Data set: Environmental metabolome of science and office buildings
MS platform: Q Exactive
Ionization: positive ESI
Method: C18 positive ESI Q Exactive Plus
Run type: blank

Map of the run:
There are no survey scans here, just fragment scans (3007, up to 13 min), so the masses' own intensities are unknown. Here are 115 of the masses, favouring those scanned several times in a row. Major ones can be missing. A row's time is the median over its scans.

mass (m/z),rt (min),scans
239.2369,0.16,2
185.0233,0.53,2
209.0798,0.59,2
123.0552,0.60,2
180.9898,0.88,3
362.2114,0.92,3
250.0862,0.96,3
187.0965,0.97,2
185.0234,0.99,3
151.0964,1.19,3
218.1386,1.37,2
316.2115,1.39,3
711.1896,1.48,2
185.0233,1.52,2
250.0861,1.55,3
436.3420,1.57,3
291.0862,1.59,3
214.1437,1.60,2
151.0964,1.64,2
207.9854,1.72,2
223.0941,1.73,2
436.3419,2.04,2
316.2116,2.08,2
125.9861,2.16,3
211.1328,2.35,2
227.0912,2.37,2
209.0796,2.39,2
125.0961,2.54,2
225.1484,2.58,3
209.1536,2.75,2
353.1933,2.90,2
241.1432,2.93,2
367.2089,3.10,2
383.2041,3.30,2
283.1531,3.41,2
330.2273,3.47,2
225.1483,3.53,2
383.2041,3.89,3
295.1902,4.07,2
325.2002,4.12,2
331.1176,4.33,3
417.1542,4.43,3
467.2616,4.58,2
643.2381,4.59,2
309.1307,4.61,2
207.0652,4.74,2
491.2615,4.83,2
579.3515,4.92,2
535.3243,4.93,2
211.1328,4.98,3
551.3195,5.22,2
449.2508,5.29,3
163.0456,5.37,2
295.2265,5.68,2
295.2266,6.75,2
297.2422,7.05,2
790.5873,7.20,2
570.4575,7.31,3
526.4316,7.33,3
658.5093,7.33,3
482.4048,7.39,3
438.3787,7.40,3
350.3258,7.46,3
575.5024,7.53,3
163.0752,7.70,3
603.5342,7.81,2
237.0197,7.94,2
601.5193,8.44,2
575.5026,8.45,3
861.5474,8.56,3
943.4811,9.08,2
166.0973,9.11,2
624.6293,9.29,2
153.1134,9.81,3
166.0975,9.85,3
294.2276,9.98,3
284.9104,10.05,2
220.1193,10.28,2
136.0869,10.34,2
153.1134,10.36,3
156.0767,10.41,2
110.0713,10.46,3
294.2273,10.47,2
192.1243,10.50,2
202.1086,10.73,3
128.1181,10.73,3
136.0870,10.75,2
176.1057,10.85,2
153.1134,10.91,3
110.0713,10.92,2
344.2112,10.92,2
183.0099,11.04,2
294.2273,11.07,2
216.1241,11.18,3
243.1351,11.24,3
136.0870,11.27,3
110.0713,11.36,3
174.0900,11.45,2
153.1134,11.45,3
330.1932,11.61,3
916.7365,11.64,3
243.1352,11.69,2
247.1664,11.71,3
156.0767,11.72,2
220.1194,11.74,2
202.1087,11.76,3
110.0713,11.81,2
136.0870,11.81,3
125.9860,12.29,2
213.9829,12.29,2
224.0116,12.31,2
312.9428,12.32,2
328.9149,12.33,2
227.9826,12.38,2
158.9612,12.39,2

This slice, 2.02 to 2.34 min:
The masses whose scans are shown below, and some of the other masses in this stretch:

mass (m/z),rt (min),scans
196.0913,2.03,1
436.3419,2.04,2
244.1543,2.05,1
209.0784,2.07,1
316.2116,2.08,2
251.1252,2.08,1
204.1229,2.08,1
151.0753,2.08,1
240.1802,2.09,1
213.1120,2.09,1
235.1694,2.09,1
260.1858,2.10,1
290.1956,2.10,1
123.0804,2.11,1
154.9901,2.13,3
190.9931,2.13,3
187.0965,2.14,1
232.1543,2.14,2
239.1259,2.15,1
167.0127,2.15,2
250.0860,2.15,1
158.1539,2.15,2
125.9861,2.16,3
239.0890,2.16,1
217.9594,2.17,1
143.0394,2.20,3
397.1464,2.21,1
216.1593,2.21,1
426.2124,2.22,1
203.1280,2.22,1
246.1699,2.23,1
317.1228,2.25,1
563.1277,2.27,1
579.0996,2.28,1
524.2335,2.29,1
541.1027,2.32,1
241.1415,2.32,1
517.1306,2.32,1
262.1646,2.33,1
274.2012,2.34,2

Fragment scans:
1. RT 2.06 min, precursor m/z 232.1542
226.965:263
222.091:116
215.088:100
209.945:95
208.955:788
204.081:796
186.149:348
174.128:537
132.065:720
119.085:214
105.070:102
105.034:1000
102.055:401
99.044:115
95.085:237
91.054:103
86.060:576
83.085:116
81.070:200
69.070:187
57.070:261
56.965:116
The ion is C11H22NO4+.
Assigned peaks: 186.149 = C10H20NO2+ (CH2O2 lost) | 119.085 = C9H11+ | 105.070 = C8H9+ | 105.034 = C7H5O+ | 99.044 = C5H7O2+ | 95.085 = C7H11+ | 91.054 = C7H7+ | 83.085 = C6H11+ | 81.070 = C6H9+ | 69.070 = C5H9+ | 57.070 = C4H9+

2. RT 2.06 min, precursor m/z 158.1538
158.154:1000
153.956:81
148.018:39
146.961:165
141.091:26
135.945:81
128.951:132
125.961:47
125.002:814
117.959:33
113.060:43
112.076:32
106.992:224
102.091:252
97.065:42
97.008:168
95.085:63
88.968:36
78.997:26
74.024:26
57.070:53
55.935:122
Ion formula probably C9H20NO+. Much of the strong signal is not assigned to this ion.

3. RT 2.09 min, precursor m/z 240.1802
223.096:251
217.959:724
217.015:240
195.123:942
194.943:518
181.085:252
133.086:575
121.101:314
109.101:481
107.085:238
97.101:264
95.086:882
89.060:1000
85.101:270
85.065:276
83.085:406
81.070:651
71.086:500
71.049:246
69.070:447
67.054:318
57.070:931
Likely formula C10H22O5 ([M+NH4]+, ion C10H26NO5+). This scan alone may not settle the call.
Assigned peaks: 195.123 = C8H19O5+ (C2H7N lost) | 109.101 = C8H13+ | 107.085 = C8H11+ | 97.101 = C7H13+ | 95.086 = C7H11+ | 89.060 = C4H9O2+ | 85.101 = C6H13+ | 85.065 = C5H9O+ | 83.085 = C6H11+ | 81.070 = C6H9+ | 71.086 = C5H11+ | 71.049 = C4H7O+ | 69.070 = C5H9+ | 67.054 = C5H7+ | 57.070 = C4H9+
Structure candidates for C10H22O5 [M+NH4]+, most likely first: 3,6,9,12-Tetraoxatetradecan-1-ol, CCOCCOCCOCCOCCO 0.26 | not listed 0.74

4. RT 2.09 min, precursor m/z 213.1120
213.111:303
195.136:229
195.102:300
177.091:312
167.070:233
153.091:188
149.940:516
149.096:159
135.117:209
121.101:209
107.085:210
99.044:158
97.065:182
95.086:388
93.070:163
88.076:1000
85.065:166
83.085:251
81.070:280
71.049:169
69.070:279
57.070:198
Likely formula C11H16O4 ([M+H]+, ion C11H17O4+).
Assigned peaks: 213.111 = precursor | 195.102 = C11H15O3+ (H2O lost) | 177.091 = C11H13O2+ (2 H2O lost) | 167.070 = C9H11O3+ (C2H6O lost) | 153.091 = C9H13O2+ (C2H4O2 lost) | 149.096 = C10H13O+ (CH2O2 + H2O lost) | 135.117 = C10H15+ (CH2O4 lost) | 107.085 = C8H11+ | 99.044 = C5H7O2+ | 97.065 = C6H9O+ | 95.086 = C7H11+ | 93.070 = C7H9+ | 85.065 = C5H9O+ | 83.085 = C6H11+ | 81.070 = C6H9+ | 71.049 = C4H7O+ | 69.070 = C5H9+ | 57.070 = C4H9+

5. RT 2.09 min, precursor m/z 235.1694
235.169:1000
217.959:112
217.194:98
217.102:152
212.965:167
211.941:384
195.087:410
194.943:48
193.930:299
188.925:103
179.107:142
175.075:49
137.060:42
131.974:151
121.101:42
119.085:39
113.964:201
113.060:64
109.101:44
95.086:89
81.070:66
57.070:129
Likely formula C15H22O2 ([M+H]+, ion C15H23O2+). Much of the strong signal is not assigned to this ion.

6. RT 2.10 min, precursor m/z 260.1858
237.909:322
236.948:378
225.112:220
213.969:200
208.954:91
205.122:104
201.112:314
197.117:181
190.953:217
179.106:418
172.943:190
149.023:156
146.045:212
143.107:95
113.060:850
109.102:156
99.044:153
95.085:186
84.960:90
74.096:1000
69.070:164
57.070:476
Ion formula probably C13H26NO4+.
Assigned peaks: 201.112 = C10H17O4+ (C3H9N lost) | 197.117 = C11H17O3+ | 179.106 = C11H15O2+ | 146.045 = C5H8NO4+ | 143.107 = C8H15O2+ | 113.060 = C6H9O2+ | 109.102 = C8H13+ | 99.044 = C5H7O2+ | 95.085 = C7H11+ | 74.096 = C4H12N+ | 69.070 = C5H9+ | 57.070 = C4H9+

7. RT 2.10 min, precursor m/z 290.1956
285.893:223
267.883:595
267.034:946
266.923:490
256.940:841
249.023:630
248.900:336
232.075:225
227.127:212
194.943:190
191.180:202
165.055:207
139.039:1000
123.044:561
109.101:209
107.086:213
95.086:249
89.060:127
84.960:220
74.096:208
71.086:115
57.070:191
Ion formula probably C14H28NO5+. This scan alone may not settle the call. Much of the strong signal is not assigned to this ion.

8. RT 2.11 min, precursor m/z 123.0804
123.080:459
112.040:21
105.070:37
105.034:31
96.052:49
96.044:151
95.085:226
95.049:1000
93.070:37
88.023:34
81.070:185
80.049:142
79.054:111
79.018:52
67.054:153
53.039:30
Likely formula C8H10O ([M+H]+, ion C8H11O+).
Assigned peaks: 123.080 = precursor | 95.085 = C7H11+ (CO lost) | 95.049 = C6H7O+ (C2H4 lost) | 81.070 = C6H9+ (C2H2O lost) | 79.054 = C6H7+ (C2H4O lost) | 79.018 = C5H3O+ (C3H8 lost) | 67.054 = C5H7+ (C3H4O lost)

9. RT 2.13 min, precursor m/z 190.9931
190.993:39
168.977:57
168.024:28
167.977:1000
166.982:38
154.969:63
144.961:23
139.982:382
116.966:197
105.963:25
Reads as inorganic or metal-containing ion.

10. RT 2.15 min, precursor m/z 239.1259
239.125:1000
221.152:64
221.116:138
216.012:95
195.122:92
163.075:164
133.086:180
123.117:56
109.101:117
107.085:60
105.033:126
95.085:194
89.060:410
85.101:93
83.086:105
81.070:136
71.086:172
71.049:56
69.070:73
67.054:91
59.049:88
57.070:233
Ion formula probably C11H20NaO4+. The call may need more than this one scan.
Assigned peaks: 239.125 = precursor | 221.116 = C11H18NaO3+ (H2O lost) | 133.086 = C6H13O3+ | 123.117 = C9H15+ | 109.101 = C8H13+ | 107.085 = C8H11+ | 105.033 = C7H5O+ | 95.085 = C7H11+ | 89.060 = C4H9O2+ | 85.101 = C6H13+ | 83.086 = C6H11+ | 81.070 = C6H9+ | 71.086 = C5H11+ | 71.049 = C4H7O+ | 69.070 = C5H9+ | 67.054 = C5H7+ | 59.049 = C3H7O+ | 57.070 = C4H9+

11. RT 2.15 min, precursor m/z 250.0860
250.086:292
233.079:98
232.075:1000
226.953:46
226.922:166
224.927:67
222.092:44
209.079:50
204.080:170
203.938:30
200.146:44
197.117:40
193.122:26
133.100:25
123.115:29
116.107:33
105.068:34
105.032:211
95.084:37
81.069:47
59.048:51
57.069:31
Ion formula probably C16H12NO2+. The call may need more than this one scan.
Assigned peaks: 250.086 = precursor | 232.075 = C16H10NO+ (H2O lost) | 222.092 = C15H12NO+ (CO lost) | 204.080 = C15H10N+ (CH2O2 lost)

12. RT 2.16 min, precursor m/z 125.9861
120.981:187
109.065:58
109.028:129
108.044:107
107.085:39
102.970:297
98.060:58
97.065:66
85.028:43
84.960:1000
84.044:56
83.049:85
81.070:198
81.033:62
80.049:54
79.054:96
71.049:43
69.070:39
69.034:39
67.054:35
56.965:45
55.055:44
Likely calcium adduct ion: CaC3H4NO2+.

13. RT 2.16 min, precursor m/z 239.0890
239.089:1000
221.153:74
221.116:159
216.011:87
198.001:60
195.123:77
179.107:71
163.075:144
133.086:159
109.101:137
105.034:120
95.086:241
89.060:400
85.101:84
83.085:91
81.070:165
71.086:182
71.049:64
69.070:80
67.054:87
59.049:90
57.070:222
Ion formula probably C10H16NaO5+. Another ion of the same compound would help confirm this.
Assigned peaks: 239.089 = precursor | 163.075 = C10H11O2+ | 133.086 = C6H13O3+ | 109.101 = C8H13+ | 105.034 = C7H5O+ | 95.086 = C7H11+ | 89.060 = C4H9O2+ | 85.101 = C6H13+ | 83.085 = C6H11+ | 81.070 = C6H9+ | 71.086 = C5H11+ | 71.049 = C4H7O+ | 69.070 = C5H9+ | 67.054 = C5H7+ | 59.049 = C3H7O+ | 57.070 = C4H9+

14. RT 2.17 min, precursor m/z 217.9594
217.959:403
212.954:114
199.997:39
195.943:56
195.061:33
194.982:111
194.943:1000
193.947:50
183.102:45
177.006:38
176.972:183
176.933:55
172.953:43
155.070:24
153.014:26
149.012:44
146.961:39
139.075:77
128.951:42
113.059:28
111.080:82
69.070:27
Reads as inorganic or metal-containing ion.

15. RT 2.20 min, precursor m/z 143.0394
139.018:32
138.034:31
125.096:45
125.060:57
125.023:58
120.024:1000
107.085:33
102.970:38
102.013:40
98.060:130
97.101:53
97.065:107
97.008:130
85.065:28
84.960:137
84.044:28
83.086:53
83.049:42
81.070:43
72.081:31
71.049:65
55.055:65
Small ions: 98.060 C5H8NO+, 97.065 C6H9O+, 71.049 C4H7O+.

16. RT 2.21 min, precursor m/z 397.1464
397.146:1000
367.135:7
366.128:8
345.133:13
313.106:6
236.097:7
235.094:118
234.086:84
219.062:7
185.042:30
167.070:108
Tentatively Dihydrosyringin, COc1cc(CCCO)cc(OC)c1OC1OC(CO)C(O)C(O)C1O or a related isomer (C17H26O9, [M+Na]+).
Assigned peaks: 397.146 = precursor | 367.135 = C16H24NaO8+ (CH2O lost) | 235.094 = C11H16NaO4+ | 234.086 = C11H15NaO4+• | 219.062 = C10H12NaO4+ | 185.042 = C6H10NaO5+ | 167.070 = C9H11O3+
Structure candidates for C17H26O9 [M+Na]+, most likely first: Dihydrosyringin, COc1cc(CCCO)cc(OC)c1OC1OC(CO)C(O)C(O)C1O 0.41 | not listed 0.59

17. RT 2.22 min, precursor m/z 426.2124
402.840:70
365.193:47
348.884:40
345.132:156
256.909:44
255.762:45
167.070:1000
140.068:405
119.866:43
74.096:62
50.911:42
Ion formula probably C21H32NO8+. This scan alone may not settle the call.
Assigned peaks: 167.070 = C9H11O3+ | 74.096 = C4H12N+

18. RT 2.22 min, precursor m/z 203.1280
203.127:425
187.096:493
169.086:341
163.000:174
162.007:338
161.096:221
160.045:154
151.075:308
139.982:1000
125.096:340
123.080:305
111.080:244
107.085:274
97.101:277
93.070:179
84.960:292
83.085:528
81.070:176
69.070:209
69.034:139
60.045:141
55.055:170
Likely formula C10H18O4 ([M+H]+, ion C10H19O4+).
Assigned peaks: 203.127 = precursor | 187.096 = C9H15O4+ (CH4 lost) | 169.086 = C9H13O3+ | 151.075 = C9H11O2+ | 125.096 = C8H13O+ (C2H6O3 lost) | 123.080 = C8H11O+ | 111.080 = C7H11O+ (C3H8O3 lost) | 107.085 = C8H11+ | 97.101 = C7H13+ | 93.070 = C7H9+ | 83.085 = C6H11+ | 81.070 = C6H9+ | 69.070 = C5H9+ | 69.034 = C4H5O+ | 55.055 = C4H7+
Structure candidates for C10H18O4 [M+H]+, most likely first: Sebacic acid, O=C(O)CCCCCCCCC(=O)O 0.08 | COC(=O)CCCCCCCC(=O)O 0.04 | not listed 0.88

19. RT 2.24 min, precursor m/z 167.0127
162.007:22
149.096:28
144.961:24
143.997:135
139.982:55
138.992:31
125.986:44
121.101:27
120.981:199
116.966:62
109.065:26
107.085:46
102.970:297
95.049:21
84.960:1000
Reads as inorganic or metal-containing ion.

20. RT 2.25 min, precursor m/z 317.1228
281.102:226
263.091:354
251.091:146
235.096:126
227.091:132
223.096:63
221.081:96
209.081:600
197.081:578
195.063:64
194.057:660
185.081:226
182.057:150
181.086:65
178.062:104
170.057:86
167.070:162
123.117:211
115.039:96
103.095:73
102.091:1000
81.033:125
Likely formula C14H20O8 ([M+H]+, ion C14H21O8+).
Assigned peaks: 281.102 = C14H17O6+ (2 H2O lost) | 263.091 = C14H15O5+ (3 H2O lost) | 251.091 = C13H15O5+ | 235.096 = C13H15O4+ | 227.091 = C11H15O5+ (C3H6O3 lost) | 223.096 = C12H15O4+ (C2H6O4 lost) | 221.081 = C12H13O4+ | 209.081 = C11H13O4+ | 197.081 = C10H13O4+ | 194.057 = C10H10O4+• | 185.081 = C9H13O4+ | 182.057 = C9H10O4+• | 181.086 = C10H13O3+ | 178.062 = C10H10O3+• | 167.070 = C9H11O3+ | 123.117 = C9H15+ | 115.039 = C5H7O3+ | 81.033 = C5H5O+

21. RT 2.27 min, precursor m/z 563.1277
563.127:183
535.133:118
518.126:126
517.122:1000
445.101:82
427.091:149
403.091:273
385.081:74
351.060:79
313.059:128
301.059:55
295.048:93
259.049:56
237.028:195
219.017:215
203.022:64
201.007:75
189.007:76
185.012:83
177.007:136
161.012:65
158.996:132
Neutral losses: CO to 535.133, CH2O2 to 517.122.

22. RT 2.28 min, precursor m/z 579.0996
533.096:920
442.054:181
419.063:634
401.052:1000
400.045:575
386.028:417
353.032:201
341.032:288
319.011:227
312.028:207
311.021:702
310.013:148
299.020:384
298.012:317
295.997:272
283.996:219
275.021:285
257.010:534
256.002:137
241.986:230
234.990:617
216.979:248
No confident match or formula.

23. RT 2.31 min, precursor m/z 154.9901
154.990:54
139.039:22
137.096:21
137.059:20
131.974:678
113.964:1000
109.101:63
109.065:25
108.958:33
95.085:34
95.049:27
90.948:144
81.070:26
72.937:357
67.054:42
Reads as inorganic or metal-containing ion.

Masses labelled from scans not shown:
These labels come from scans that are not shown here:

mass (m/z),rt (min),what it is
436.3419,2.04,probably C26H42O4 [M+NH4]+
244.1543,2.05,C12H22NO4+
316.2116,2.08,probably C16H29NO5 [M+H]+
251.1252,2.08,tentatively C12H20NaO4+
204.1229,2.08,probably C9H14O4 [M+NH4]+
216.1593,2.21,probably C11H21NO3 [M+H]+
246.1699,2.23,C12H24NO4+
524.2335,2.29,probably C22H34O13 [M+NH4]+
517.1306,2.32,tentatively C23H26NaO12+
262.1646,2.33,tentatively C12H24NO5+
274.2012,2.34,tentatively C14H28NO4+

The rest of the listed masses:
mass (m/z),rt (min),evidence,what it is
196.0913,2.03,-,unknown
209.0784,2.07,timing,probably [M+Na]+ of the molecule that gives 204.1229 (C9H14O4)
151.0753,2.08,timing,probably [M+H-2H2O]+ of the molecule that gives 204.1229 (C9H14O4)
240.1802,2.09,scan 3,probably C10H22O5 [M+NH4]+
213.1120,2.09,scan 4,probably C11H16O4 [M+H]+
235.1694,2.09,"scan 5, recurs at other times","probably C15H22O2 [M+H]+ (the spectrum may be mixed) (perhaps background, or a peak's tail)"
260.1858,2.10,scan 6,tentatively C13H26NO4+
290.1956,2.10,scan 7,tentatively C14H28NO5+ (the spectrum may be mixed)
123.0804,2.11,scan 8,probably C8H10O [M+H]+
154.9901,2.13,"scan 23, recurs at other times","probably an inorganic or metal-containing ion (perhaps background, or a peak's tail)"
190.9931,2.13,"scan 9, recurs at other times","probably an inorganic or metal-containing ion (perhaps background, or a peak's tail)"
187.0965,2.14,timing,probably [M+H]+ of the molecule that gives 204.1229 (C9H14O4)
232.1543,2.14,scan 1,C11H22NO4+
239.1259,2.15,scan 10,tentatively C11H20NaO4+
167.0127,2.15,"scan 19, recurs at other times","probably an inorganic or metal-containing ion (perhaps background, or a peak's tail)"
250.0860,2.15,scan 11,tentatively C16H12NO2+
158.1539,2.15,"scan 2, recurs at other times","tentatively C9H20NO+ (the spectrum may be mixed) (perhaps background, or a peak's tail)"
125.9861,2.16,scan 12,probably a calcium adduct ion
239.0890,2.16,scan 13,tentatively C10H16NaO5+
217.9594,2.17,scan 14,probably an inorganic or metal-containing ion
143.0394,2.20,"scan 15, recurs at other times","unknown (perhaps background, or a peak's tail)"
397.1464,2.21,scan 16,"tentatively Dihydrosyringin or an isomer, C17H26O9 [M+Na]+"
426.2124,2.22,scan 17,tentatively C21H32NO8+
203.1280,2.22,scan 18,probably C10H18O4 [M+H]+
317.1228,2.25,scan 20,probably C14H20O8 [M+H]+
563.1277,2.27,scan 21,unknown
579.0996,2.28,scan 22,unknown
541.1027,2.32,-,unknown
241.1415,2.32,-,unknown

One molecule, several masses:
- At 2.08 min, 4 masses probably come from one molecule, C9H14O4: 204.1229 [M+NH4]+, 187.0965 [M+H]+, 209.0784 [M+Na]+ and 151.0753 [M+H-2H2O]+.